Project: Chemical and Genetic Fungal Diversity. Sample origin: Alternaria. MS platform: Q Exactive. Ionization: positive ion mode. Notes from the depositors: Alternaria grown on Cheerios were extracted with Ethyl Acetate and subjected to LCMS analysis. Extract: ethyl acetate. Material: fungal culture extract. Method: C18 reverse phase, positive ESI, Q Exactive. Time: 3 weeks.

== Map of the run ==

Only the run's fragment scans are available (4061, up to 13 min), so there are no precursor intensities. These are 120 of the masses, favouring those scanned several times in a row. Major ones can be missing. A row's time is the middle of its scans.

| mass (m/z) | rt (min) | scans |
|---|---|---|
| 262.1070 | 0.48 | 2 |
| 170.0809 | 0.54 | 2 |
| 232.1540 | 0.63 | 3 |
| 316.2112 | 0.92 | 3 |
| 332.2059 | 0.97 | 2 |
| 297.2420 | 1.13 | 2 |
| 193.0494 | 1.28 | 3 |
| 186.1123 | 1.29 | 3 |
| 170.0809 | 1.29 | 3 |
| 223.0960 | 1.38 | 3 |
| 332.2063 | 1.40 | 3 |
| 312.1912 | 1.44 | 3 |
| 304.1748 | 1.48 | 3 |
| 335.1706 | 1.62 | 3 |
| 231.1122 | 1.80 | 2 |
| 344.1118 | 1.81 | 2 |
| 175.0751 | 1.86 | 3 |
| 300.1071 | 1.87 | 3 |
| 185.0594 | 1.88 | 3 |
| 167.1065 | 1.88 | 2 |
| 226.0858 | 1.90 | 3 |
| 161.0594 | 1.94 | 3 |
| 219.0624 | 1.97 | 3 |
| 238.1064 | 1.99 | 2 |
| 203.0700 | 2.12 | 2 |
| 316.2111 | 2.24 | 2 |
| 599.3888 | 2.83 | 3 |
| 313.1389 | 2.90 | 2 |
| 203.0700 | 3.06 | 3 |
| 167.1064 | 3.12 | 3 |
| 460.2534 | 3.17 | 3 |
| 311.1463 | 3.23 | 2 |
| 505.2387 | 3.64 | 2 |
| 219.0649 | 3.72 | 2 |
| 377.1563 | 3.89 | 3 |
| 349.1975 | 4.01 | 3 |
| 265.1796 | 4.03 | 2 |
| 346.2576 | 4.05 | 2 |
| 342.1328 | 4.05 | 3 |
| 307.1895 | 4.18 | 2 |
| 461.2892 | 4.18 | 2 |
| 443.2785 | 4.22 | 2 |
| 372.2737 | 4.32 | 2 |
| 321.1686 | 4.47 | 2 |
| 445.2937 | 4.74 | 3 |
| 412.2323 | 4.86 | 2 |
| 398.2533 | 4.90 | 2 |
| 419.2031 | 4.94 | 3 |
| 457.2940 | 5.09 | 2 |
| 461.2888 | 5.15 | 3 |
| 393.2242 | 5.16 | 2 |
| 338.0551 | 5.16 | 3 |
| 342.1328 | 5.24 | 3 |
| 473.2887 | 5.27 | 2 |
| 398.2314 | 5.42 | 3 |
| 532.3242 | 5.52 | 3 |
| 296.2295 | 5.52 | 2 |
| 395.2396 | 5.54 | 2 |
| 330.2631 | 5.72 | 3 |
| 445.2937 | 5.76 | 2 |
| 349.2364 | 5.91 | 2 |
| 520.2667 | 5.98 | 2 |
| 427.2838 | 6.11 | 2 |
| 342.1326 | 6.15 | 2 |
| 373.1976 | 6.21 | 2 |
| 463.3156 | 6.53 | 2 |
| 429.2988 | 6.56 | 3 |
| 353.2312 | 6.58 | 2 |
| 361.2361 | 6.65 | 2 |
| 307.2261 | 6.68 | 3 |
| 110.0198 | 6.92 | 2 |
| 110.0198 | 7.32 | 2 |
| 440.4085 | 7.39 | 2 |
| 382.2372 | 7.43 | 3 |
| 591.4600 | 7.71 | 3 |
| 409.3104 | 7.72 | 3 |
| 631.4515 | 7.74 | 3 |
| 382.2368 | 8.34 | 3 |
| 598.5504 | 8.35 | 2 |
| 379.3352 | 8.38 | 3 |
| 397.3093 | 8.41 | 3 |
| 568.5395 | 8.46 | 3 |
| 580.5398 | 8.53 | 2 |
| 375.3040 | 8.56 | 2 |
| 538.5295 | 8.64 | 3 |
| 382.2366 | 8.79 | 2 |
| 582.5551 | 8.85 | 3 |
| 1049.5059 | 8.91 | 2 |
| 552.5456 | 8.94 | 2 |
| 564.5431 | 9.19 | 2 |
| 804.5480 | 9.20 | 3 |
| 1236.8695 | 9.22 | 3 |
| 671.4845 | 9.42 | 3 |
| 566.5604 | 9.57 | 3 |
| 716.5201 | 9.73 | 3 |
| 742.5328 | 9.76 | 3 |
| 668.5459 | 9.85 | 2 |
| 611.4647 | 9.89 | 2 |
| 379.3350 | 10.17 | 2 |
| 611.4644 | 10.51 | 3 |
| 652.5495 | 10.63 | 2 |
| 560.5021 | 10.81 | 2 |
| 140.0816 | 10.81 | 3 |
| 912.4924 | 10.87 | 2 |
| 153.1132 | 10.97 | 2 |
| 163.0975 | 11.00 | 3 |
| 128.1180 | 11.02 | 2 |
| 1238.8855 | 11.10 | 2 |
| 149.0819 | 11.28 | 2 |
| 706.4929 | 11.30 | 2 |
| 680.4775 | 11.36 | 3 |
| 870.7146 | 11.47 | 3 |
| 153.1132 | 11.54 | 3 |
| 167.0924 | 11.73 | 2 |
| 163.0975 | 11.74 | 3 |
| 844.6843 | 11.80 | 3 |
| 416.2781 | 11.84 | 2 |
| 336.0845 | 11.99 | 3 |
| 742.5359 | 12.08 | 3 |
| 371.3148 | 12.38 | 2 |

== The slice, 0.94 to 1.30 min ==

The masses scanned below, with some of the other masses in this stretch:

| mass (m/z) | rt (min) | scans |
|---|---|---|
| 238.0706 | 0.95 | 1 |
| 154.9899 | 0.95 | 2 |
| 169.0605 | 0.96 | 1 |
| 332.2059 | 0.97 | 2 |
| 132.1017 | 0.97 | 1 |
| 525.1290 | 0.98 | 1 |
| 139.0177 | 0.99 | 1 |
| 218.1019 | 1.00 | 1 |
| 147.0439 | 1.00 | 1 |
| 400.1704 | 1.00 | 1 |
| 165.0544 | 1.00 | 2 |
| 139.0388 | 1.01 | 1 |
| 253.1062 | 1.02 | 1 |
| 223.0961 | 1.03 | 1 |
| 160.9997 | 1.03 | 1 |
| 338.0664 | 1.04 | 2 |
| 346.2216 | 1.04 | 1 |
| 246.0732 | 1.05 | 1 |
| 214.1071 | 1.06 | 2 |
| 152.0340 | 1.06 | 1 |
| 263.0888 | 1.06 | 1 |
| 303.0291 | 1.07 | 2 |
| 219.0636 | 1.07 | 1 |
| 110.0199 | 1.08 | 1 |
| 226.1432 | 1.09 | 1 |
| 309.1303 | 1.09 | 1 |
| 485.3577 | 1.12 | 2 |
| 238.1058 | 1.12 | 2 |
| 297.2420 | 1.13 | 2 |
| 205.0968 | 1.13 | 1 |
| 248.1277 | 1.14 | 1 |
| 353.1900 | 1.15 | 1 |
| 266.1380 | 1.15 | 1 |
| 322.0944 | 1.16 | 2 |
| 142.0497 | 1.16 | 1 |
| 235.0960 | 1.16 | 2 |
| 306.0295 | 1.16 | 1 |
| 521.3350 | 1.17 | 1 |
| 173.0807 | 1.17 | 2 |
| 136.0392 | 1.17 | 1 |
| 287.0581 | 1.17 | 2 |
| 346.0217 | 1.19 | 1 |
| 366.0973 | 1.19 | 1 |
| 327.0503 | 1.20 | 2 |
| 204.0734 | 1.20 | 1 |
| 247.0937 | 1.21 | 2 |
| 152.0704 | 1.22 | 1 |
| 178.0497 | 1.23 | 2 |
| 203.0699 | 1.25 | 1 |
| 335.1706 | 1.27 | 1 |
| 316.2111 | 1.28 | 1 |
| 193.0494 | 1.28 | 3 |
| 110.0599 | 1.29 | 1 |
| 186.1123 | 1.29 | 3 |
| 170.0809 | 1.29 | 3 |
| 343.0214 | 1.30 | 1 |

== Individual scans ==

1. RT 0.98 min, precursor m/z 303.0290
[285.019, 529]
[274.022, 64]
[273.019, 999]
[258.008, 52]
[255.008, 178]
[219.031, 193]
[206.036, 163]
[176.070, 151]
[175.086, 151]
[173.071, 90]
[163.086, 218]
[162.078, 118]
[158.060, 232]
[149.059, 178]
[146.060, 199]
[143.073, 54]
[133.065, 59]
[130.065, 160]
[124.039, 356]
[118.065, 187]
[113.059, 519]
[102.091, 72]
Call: C12H13Cl2N2O3+; most likely C12H12Cl2N2O3 as [M+H]+. No structure assigned. (p = 0.91).
Peak assignments:
113.059: C6H9O2+ (C6H4Cl2N2O lost)
118.065: C8H8N+ (C4H5Cl2NO3 lost)
124.039: C6H6NO2+ (C6H7Cl2NO lost)
130.065: C9H8N+ (C3H5Cl2NO3 lost)
133.065: C9H9O+ (C3H4Cl2N2O2 lost)
146.060: C9H8NO+ (C3H5Cl2NO2 lost)
149.059: C9H9O2+ (C3H4Cl2N2O lost)
158.060: C10H8NO+ (C2H5Cl2NO2 lost)
162.078: C9H10N2O+•
163.086: C9H11N2O+ (C3H2Cl2O2 lost)
173.071: C10H9N2O+ (C2H4Cl2O2 lost)
175.086: C10H11N2O+ (C2H2Cl2O2 lost)
176.070: C10H10NO2+ (C2H3Cl2NO lost)
206.036: C11H9ClNO+ (CH4ClNO2 lost)
219.031: C11H8ClN2O+
255.008: C11H9Cl2N2O+ (CH4O2 lost)
258.008: C11H10Cl2NO2+ (CH3NO lost)
273.019: C11H11Cl2N2O2+ (CH2O lost)
285.019: C12H11Cl2N2O2+ (H2O lost)

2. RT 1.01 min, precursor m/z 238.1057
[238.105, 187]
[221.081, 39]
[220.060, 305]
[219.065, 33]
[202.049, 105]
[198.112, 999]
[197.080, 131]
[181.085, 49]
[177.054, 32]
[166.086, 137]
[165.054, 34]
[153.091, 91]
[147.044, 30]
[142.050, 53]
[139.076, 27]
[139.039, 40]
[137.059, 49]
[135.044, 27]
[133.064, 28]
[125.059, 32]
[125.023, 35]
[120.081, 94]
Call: Ion formula probably C12H16NO4+. (p = 0.64).
Peak assignments:
120.081: C8H10N+ (C4H6O4 lost)
137.059: C8H9O2+ (C4H7NO2 lost)
142.050: C6H8NO3+ (C6H8O lost)
153.091: C9H13O2+ (C3H3NO2 lost)
166.086: C9H12NO2+ (C3H4O2 lost)
181.085: C10H13O3+ (C2H3NO lost)
197.080: C10H13O4+ (C2H3N lost)
238.105: precursor

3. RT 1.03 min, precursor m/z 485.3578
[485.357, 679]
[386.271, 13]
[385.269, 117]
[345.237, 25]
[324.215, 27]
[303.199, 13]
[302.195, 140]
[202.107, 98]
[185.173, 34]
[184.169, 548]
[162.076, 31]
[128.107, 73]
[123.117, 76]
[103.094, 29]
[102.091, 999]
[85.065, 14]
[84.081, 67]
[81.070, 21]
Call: C26H49N2O6+; most likely C26H48N2O6 as [M+H]+. No structure assigned. (p = 0.98). Class: Piperidines.
Possible structures for C26H48N2O6 [M+H]+ (probability):
CC1(C)CC(OC(=O)CCC(=O)OC2CC(C)(C)N(CCO)C(C)(C)C2)CC(C)(C)N1CCO 49%
CCON1C(C)(C)CC(OC(=O)CCC(=O)OC2CC(C)(C)N(OCC)C(C)(C)C2)CC1(C)C 5%
other 46%
Peak assignments:
84.081: C5H10N+
102.091: C5H12NO+
123.117: C9H15+
128.107: C7H14NO+
184.169: C11H22NO+
202.107: C9H16NO4+
302.195: C15H28NO5+ (C11H21NO lost)
385.269: C20H37N2O5+ (C6H12O lost)
485.357: precursor

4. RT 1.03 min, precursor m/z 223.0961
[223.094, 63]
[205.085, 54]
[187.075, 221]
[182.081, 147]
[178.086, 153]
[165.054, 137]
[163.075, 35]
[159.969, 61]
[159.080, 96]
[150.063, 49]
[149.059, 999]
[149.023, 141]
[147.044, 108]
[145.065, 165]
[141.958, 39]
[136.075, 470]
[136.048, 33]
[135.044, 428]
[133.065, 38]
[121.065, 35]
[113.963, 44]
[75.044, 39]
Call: C12H15O4+; most likely C12H14O4 as [M+H]+. No structure assigned. (p = 0.84).
Peak assignments:
135.044: C8H7O2+ (C4H8O2 lost)
145.065: C10H9O+ (C2H6O3 lost)
147.044: C9H7O2+ (C3H8O2 lost)
149.023: C8H5O3+ (C4H10O lost)
149.059: C9H9O2+ (C3H6O2 lost)
159.080: C11H11O+ (CH2O2 + H2O lost)
165.054: C9H9O3+ (C3H6O lost)
187.075: C12H11O2+ (2 H2O lost)
205.085: C12H13O3+ (H2O lost)
223.094: precursor

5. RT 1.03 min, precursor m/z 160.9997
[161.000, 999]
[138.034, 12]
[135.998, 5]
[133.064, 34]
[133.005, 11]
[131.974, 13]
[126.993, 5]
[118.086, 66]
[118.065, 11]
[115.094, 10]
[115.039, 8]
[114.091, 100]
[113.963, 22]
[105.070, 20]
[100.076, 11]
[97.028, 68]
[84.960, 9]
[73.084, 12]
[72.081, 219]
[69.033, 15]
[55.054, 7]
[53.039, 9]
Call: Ion formula probably C7H6KO2+. This ion alone may not settle the call.

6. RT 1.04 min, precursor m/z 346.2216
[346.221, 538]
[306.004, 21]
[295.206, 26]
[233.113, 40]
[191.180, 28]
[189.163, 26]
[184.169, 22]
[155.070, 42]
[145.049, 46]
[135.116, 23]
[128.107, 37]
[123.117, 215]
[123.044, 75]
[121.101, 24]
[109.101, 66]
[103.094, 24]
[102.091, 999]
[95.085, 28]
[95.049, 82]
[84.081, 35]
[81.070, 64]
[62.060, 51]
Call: C17H32NO6+; most likely C17H31NO6 as [M+H]+. No structure assigned. (p = 0.80).
Peak assignments:
62.060: C2H8NO+
81.070: C6H9+
95.049: C6H7O+
102.091: C5H12NO+
109.101: C8H13+
123.044: C7H7O2+
123.117: C9H15+
145.049: C6H9O4+
155.070: C8H11O3+ (C9H21NO3 lost)
346.221: precursor

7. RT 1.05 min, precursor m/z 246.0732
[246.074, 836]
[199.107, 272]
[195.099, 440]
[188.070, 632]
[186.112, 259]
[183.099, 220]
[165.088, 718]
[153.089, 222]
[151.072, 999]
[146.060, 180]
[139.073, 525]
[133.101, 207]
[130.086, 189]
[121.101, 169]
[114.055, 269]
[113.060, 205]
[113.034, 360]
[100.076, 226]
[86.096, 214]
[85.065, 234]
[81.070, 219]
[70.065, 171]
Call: Ion formula probably C11H13NNaO4+. This ion alone may not settle the call.

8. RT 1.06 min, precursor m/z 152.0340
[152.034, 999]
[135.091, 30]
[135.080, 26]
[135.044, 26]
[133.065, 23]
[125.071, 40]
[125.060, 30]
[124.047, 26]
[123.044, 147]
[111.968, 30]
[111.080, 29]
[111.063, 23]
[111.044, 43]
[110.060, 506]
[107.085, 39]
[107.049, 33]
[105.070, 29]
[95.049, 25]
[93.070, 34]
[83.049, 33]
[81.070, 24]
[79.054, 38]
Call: No confident formula. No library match.

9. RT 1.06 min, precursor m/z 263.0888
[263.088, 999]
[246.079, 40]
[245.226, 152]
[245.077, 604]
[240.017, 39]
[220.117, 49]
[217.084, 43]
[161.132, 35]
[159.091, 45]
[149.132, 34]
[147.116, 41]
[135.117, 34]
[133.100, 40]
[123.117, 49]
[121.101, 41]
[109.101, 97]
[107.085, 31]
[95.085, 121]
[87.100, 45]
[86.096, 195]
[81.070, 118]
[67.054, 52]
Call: Mass differences fit H2O to 245.077. Small ions: 159.091 C10H11N2+, 135.117 C10H15+, 133.100 C10H13+, 123.117 C9H15+, 109.101 C8H13+, 107.085 C8H11+, 95.085 C7H11+, 86.096 C5H12N+, 81.070 C6H9+, 67.054 C5H7+. No confident formula. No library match.

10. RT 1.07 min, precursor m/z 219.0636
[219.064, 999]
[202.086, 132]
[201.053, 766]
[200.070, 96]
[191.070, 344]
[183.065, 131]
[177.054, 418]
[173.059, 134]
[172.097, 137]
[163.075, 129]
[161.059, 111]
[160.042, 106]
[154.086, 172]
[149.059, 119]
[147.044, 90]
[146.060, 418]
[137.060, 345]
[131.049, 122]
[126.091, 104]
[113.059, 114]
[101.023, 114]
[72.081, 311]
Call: Mass differences fit H2O to 201.053, CO to 191.070, C2H2O to 177.054. Small ions: 172.097 C8H14NO3+, 154.086 C8H12NO2+, 137.060 C8H9O2+, 113.059 C6H9O2+, 101.023 C4H5O3+, 72.081 C4H10N+. No confident formula. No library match.

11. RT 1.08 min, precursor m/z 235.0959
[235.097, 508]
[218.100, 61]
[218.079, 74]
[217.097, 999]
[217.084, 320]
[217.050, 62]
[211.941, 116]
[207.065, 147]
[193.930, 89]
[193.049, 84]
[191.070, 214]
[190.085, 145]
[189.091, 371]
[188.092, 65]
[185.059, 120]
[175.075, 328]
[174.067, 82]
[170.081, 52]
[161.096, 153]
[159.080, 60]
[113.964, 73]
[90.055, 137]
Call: C13H15O4+; most likely C13H14O4 as [M+H]+. No structure assigned.

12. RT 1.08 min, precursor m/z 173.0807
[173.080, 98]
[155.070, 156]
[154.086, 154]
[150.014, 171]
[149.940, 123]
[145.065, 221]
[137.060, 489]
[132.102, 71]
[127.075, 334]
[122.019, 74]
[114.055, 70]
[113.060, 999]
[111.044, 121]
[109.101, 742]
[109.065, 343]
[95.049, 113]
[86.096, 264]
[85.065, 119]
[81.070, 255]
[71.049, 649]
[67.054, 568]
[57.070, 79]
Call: The ion is best explained as C8H13O4+.
Peak assignments:
57.070: C4H9+ (C4H4O4 lost)
67.054: C5H7+ (C3H6O4 lost)
71.049: C4H7O+ (C4H6O3 lost)
81.070: C6H9+ (C2H4O4 lost)
85.065: C5H9O+ (C3H4O3 lost)
95.049: C6H7O+ (C2H6O3 lost)
109.065: C7H9O+ (CH2O2 + H2O lost)
111.044: C6H7O2+ (C2H6O2 lost)
113.060: C6H9O2+ (C2H4O2 lost)
127.075: C7H11O2+ (CH2O2 lost)
137.060: C8H9O2+ (2 H2O lost)
155.070: C8H11O3+ (H2O lost)
173.080: precursor

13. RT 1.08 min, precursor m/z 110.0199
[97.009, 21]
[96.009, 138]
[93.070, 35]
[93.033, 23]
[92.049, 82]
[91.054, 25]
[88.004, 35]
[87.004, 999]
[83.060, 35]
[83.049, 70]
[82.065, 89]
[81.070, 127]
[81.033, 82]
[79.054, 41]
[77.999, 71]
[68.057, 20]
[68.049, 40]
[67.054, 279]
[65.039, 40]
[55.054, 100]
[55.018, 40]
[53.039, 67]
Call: No confident formula. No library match.

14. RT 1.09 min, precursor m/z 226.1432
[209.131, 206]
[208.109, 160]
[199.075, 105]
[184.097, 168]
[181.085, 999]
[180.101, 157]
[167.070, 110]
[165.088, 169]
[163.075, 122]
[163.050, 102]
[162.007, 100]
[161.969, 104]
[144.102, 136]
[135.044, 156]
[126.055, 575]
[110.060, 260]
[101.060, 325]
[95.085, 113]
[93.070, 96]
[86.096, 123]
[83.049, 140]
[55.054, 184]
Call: Ion formula probably C12H20NO3+. (p = 0.81).
Peak assignments:
55.054: C4H7+ (C8H13NO3 lost)
83.049: C5H7O+ (C7H13NO2 lost)
86.096: C5H12N+ (C7H8O3 lost)
93.070: C7H9+ (C5H11NO3 lost)
95.085: C7H11+ (C5H9NO3 lost)
101.060: C5H9O2+ (C7H11NO lost)
110.060: C6H8NO+ (C6H12O2 lost)
126.055: C6H8NO2+ (C6H12O lost)
144.102: C7H14NO2+ (C5H6O lost)
163.075: C10H11O2+
167.070: C9H11O3+ (C3H9N lost)
180.101: C10H14NO2+ (C2H6O lost)
181.085: C10H13O3+ (C2H7N lost)
184.097: C9H14NO3+ (C3H6 lost)
208.109: C12H16O3+•

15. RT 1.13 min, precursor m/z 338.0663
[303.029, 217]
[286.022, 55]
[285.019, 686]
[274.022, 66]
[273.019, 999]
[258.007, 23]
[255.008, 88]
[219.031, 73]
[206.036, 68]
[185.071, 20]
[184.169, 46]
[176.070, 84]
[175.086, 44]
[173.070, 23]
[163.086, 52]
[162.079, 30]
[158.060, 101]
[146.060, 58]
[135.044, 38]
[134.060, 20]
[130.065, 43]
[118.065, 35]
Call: C12H18Cl2N3O4+; most likely C12H14Cl2N2O4 as [M+NH4]+. No structure assigned. (p = 0.86). Class: Benzene and substituted derivatives.
Possible structures for C12H14Cl2N2O4 [M+NH4]+ (probability):
NC(=O)c1ccc(C(O)C(CO)NC(=O)C(Cl)Cl)cc1 18%
O=CNc1ccc(C(O)C(CO)NC(=O)C(Cl)Cl)cc1 (in silico) 12%
other 70%
Peak assignments:
130.065: C9H8N+
146.060: C9H8NO+
158.060: C10H8NO+
163.086: C9H11N2O+ (C3H7Cl2NO3 lost)
175.086: C10H11N2O+
176.070: C10H10NO2+
206.036: C11H9ClNO+
219.031: C11H8ClN2O+
255.008: C11H9Cl2N2O+
273.019: C11H11Cl2N2O2+
285.019: C12H11Cl2N2O2+ (2 H2O + NH3 lost)
303.029: C12H13Cl2N2O3+ (H2O + NH3 lost)

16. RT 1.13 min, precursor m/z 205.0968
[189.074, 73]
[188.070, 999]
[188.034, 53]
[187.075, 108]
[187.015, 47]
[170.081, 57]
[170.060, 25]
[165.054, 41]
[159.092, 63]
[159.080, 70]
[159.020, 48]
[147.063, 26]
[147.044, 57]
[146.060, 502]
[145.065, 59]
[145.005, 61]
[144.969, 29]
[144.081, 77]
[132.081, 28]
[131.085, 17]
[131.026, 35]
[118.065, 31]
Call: [M+H]+ of C11H12N2O2. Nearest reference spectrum Tryptophan, c1cccc2[nH]cc(CC(N)C(=O)O)c12; the fit is partial, so an isomer is as likely. Alternative with the same formula: O=C(O)CNCc1c[nH]c2ccccc12. Belongs to Organoheterocyclic compounds > Indoles and derivatives.
Peak assignments:
118.065: C8H8N+ (C3H5NO2 lost)
132.081: C9H10N+ (C2H3NO2 lost)
144.081: C10H10N+ (CH3NO2 lost)
146.060: C9H8NO+ (C2H5NO lost)
159.092: C10H11N2+ (CH2O2 lost)
170.060: C11H8NO+ (H2O + NH3 lost)
188.070: C11H10NO2+ (NH3 lost)

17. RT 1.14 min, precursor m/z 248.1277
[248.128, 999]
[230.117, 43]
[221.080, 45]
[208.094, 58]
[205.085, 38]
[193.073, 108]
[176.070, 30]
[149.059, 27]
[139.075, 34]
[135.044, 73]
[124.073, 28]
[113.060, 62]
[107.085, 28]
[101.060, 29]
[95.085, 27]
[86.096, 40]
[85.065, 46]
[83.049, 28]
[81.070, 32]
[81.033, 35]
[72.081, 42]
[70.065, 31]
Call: Composition C14H18NO3+; not identified further. (p = 0.92).
Peak assignments:
70.065: C4H8N+ (C10H10O3 lost)
72.081: C4H10N+ (C10H8O3 lost)
81.033: C5H5O+ (C9H13NO2 lost)
81.070: C6H9+ (C8H9NO3 lost)
83.049: C5H7O+ (C9H11NO2 lost)
85.065: C5H9O+ (C9H9NO2 lost)
86.096: C5H12N+ (C9H6O3 lost)
95.085: C7H11+ (C7H7NO3 lost)
101.060: C5H9O2+ (C9H9NO lost)
107.085: C8H11+ (C6H7NO3 lost)
113.060: C6H9O2+ (C8H9NO lost)
135.044: C8H7O2+ (C6H11NO lost)
139.075: C8H11O2+ (C6H7NO lost)
149.059: C9H9O2+ (C5H9NO lost)
176.070: C10H10NO2+ (C4H8O lost)
193.073: C10H11NO3+•
205.085: C12H13O3+ (C2H5N lost)
230.117: C14H16NO2+ (H2O lost)
248.128: precursor

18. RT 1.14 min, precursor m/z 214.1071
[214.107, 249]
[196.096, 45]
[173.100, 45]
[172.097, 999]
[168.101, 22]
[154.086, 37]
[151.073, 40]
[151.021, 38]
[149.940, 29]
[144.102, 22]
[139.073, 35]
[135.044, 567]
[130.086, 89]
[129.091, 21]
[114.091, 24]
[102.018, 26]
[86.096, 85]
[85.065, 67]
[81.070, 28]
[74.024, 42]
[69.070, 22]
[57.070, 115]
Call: C10H16NO4+; most likely C10H15NO4 as [M+H]+. No structure assigned. (p = 0.75).
Peak assignments:
57.070: C4H9+ (C6H7NO4 lost)
74.024: C2H4NO2+ (C8H12O2 lost)
85.065: C5H9O+ (C5H7NO3 lost)
86.096: C5H12N+ (C5H4O4 lost)
130.086: C6H12NO2+ (C4H4O2 lost)
135.044: C8H7O2+
172.097: C8H14NO3+ (C2H2O lost)
196.096: C10H14NO3+ (H2O lost)
214.107: precursor

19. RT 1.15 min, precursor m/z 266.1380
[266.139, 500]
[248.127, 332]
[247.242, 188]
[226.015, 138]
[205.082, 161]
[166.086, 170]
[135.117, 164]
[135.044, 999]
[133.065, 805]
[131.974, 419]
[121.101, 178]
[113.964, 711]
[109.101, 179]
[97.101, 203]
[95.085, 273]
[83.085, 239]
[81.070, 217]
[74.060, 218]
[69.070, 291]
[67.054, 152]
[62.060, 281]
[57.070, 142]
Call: Composition C14H20NO4+; not identified further. (p = 0.96).
Peak assignments:
57.070: C4H9+
62.060: C2H8NO+
67.054: C5H7+ (C9H13NO4 lost)
69.070: C5H9+ (C9H11NO4 lost)
74.060: C3H8NO+ (C11H12O3 lost)
81.070: C6H9+ (C8H11NO4 lost)
83.085: C6H11+ (C8H9NO4 lost)
95.085: C7H11+ (C7H9NO4 lost)
97.101: C7H13+ (C7H7NO4 lost)
109.101: C8H13+ (C6H7NO4 lost)
133.065: C9H9O+ (C5H11NO3 lost)
135.044: C8H7O2+ (C6H13NO2 lost)
135.117: C10H15+ (C4H5NO4 lost)
166.086: C9H12NO2+ (C5H8O2 lost)
248.127: C14H18NO3+ (H2O lost)
266.139: precursor

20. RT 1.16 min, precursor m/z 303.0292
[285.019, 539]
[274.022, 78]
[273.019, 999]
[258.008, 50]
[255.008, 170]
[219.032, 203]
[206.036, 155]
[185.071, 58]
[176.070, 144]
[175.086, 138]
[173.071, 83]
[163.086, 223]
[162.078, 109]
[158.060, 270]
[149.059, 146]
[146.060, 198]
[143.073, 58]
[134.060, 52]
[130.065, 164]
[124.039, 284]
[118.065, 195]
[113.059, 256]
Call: Elutes with scan 15, and the two masses fit one molecule, C12H14Cl2N2O4, as [M+NH4]+ there and [M+H-H2O]+ here. So this ion is probably C12H13Cl2N2O3+.
Peak assignments:
113.059: C6H9O2+ (C6H4Cl2N2O lost)
118.065: C8H8N+ (C4H5Cl2NO3 lost)
124.039: C6H6NO2+ (C6H7Cl2NO lost)
130.065: C9H8N+ (C3H5Cl2NO3 lost)
134.060: C8H8NO+ (C4H5Cl2NO2 lost)
146.060: C9H8NO+ (C3H5Cl2NO2 lost)
149.059: C9H9O2+ (C3H4Cl2N2O lost)
158.060: C10H8NO+ (C2H5Cl2NO2 lost)
162.078: C9H10N2O+•
163.086: C9H11N2O+ (C3H2Cl2O2 lost)
173.071: C10H9N2O+ (C2H4Cl2O2 lost)
175.086: C10H11N2O+ (C2H2Cl2O2 lost)
176.070: C10H10NO2+ (C2H3Cl2NO lost)
185.071: C11H9N2O+
206.036: C11H9ClNO+ (CH4ClNO2 lost)
219.032: C11H8ClN2O+
255.008: C11H9Cl2N2O+ (CH4O2 lost)
258.008: C11H10Cl2NO2+ (CH3NO lost)
273.019: C11H11Cl2N2O2+ (CH2O lost)
285.019: C12H11Cl2N2O2+ (H2O lost)

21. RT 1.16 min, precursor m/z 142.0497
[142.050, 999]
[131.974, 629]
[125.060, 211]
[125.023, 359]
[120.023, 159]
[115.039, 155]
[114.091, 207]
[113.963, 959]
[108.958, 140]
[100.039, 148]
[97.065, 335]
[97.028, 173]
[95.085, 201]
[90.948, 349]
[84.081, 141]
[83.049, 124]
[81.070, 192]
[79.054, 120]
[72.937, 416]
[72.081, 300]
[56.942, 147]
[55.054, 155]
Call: Composition C6H8NO3+; not identified further. A better scan would help confirm this. Much of the strong signal is not assigned to this ion.

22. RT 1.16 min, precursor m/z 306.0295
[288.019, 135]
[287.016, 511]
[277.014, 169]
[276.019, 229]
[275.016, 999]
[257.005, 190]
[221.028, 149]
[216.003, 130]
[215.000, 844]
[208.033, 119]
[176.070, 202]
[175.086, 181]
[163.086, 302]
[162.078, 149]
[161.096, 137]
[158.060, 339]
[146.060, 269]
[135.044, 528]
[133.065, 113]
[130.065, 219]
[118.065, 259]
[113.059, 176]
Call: Small ions: 118.065 C8H8N+, 113.059 C6H9O2+. No confident formula. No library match.

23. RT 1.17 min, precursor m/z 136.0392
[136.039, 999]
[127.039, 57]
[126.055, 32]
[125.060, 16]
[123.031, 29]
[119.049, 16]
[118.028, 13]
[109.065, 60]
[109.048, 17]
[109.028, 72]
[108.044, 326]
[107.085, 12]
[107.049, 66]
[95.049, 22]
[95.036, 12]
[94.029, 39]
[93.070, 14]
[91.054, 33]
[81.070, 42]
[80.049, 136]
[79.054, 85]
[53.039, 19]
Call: [M+H-H2O]+ of C7H7NO3; best candidate, uncertain: 5-Aminosalicylic acid, Nc1ccc(O)c(C(=O)O)c1. (p = 0.62). Class: Benzene and substituted derivatives.
Possible structures for C7H7NO3 [M+H-H2O]+ (probability):
5-Aminosalicylic acid, Nc1ccc(O)c(C(=O)O)c1 62%
3-Hydroxyanthranilic acid, Nc1c(O)cccc1C(=O)O 6%
3-aminosalicylic acid, Nc1cccc(C(=O)O)c1O 4%
other 28%
Peak assignments:
53.039: C4H5+ (C3HNO2 lost)
80.049: C5H6N+ (C2O2 lost)
94.029: C5H4NO+ (C2H2O lost)
108.044: C6H6NO+ (CO lost)
109.028: C6H5O2+ (HCN lost)
136.039: precursor

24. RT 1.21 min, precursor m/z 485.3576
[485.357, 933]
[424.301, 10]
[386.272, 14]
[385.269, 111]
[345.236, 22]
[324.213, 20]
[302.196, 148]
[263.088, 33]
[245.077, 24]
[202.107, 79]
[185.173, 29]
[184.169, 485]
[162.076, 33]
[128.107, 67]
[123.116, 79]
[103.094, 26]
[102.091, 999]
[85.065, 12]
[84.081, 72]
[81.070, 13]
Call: C26H49N2O6+; most likely C26H48N2O6 as [M+H]+. No structure assigned. (p = 0.98). Class: Piperidines.
Possible structures for C26H48N2O6 [M+H]+ (probability):
CC1(C)CC(OC(=O)CCC(=O)OC2CC(C)(C)N(CCO)C(C)(C)C2)CC(C)(C)N1CCO 49%
CCON1C(C)(C)CC(OC(=O)CCC(=O)OC2CC(C)(C)N(OCC)C(C)(C)C2)CC1(C)C 5%
other 46%
Peak assignments:
84.081: C5H10N+
102.091: C5H12NO+
123.116: C9H15+
128.107: C7H14NO+
184.169: C11H22NO+
202.107: C9H16NO4+
302.196: C15H28NO5+ (C11H21NO lost)
385.269: C20H37N2O5+ (C6H12O lost)
485.357: precursor

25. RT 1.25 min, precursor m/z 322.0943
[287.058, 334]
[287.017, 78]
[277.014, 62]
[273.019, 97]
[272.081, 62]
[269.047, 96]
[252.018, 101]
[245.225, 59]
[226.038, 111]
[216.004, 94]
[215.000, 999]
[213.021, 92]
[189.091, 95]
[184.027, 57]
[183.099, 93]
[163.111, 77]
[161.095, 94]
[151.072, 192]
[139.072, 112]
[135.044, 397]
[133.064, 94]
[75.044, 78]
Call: Mass differences fit H2O + NH3 to 287.058. Small ions: 163.111 C11H15O+, 161.095 C11H13O+, 75.044 C3H7O2+. Ranked ion formulas (unconfirmed): C15H17ClN3O3+ 0.11. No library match.

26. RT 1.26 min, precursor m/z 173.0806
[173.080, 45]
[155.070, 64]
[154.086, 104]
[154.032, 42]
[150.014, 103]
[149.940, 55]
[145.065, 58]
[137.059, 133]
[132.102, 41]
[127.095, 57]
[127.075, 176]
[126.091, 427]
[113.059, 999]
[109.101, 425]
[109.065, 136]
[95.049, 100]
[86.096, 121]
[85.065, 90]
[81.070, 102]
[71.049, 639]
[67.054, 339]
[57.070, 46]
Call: Mass differences fit 2 H2O to 137.059, CH2O2 to 127.075, C2H4O2 to 113.059, CH2O2 + H2O to 109.065. Small ions: 155.070 C8H11O3+, 127.075 C7H11O2+, 113.059 C6H9O2+, 109.065 C7H9O+, 95.049 C6H7O+, 85.065 C5H9O+, 81.070 C6H9+, 71.049 C4H7O+, 67.054 C5H7+. No confident formula. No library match.

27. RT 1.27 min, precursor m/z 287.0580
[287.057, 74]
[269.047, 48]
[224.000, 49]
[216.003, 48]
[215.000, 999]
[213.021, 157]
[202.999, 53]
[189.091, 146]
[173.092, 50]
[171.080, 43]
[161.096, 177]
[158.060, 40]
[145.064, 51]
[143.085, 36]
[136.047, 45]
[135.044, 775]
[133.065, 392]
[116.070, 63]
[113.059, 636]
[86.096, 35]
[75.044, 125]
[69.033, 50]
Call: Ranked ion formulas (unconfirmed): C12H15O6S+ 0.55; C15H12ClN2O2+ 0.23. Top candidate: [M+H]+ of C12H14O6S. Assuming C12H15O6S+: assigned product ions: 269.047 C12H13O5S+, 215.000 C8H7O5S+, 213.021 C9H9O4S+, 189.091 C12H13O2+, 161.096 C11H13O+, 145.064 C10H9O+, 135.044 C8H7O2+, 133.065 C9H9O+, 113.059 C6H9O2+, 75.044 C3H7O2+, 69.033 C4H5O+. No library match.

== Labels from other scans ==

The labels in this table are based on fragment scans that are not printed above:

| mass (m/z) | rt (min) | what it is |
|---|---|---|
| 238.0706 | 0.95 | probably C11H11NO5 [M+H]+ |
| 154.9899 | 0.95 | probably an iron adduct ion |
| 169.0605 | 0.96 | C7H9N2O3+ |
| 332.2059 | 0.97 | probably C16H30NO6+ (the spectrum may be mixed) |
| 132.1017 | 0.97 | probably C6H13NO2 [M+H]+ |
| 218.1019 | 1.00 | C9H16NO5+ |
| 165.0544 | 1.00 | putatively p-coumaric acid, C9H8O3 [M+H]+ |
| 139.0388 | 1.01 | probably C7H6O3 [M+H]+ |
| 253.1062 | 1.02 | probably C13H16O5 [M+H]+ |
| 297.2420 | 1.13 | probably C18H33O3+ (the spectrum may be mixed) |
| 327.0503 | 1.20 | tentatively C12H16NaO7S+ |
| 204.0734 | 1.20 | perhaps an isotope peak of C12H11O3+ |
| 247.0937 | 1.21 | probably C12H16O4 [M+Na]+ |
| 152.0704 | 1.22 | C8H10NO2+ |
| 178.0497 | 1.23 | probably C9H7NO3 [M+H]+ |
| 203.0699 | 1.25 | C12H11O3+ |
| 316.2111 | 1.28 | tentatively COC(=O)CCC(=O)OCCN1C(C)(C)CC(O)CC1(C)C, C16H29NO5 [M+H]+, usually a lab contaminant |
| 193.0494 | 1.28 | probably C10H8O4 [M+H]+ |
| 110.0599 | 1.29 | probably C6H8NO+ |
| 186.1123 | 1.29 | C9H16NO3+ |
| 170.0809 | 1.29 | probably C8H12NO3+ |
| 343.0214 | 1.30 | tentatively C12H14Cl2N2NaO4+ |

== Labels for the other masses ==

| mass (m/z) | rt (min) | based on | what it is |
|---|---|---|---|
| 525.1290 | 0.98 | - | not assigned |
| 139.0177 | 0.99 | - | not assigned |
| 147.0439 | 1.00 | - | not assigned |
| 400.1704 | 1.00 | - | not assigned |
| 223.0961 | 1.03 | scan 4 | probably C12H14O4 [M+H]+ |
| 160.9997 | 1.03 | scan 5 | tentatively C7H6KO2+ |
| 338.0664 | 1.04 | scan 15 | probably C12H14Cl2N2O4 [M+NH4]+ |
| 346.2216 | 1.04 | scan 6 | probably C17H31NO6 [M+H]+ |
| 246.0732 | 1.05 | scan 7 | tentatively C11H13NNaO4+ |
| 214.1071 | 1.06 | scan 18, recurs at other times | probably C10H15NO4 [M+H]+ (perhaps background, or a peak's tail) |
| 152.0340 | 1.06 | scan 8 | not assigned |
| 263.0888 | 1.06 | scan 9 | not assigned |
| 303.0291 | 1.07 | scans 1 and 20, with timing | probably [M+H-H2O]+ of the molecule that gives 338.0664 (C12H14Cl2N2O4) |
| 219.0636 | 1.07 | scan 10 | not assigned |
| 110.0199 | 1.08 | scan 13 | not assigned |
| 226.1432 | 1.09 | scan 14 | tentatively C12H20NO3+ |
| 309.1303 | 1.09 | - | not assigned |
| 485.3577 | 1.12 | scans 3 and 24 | probably C26H48N2O6 [M+H]+ |
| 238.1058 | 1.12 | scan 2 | tentatively C12H16NO4+ |
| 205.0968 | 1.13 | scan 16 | tentatively Tryptophan or an isomer, C11H12N2O2 [M+H]+ |
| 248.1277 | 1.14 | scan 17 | C14H18NO3+ |
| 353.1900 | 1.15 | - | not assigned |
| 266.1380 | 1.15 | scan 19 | C14H20NO4+ |
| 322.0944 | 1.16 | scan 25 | not assigned |
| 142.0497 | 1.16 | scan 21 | probably C6H8NO3+ (the spectrum may be mixed) |
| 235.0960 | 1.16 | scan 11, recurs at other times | probably C13H14O4 [M+H]+ (perhaps background, or a peak's tail) |
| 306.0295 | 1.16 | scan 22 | not assigned |
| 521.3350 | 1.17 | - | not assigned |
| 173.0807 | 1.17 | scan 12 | C8H13O4+ |
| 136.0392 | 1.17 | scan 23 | tentatively 5-Aminosalicylic acid, C7H7NO3 [M+H-H2O]+ |
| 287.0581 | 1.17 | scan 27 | not assigned |
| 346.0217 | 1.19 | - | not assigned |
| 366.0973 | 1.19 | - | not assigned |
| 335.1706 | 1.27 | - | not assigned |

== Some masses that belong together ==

- At 1.04 min, 2 masses probably come from one molecule, C12H14Cl2N2O4: 338.0664 [M+NH4]+ and 303.0291 [M+H-H2O]+.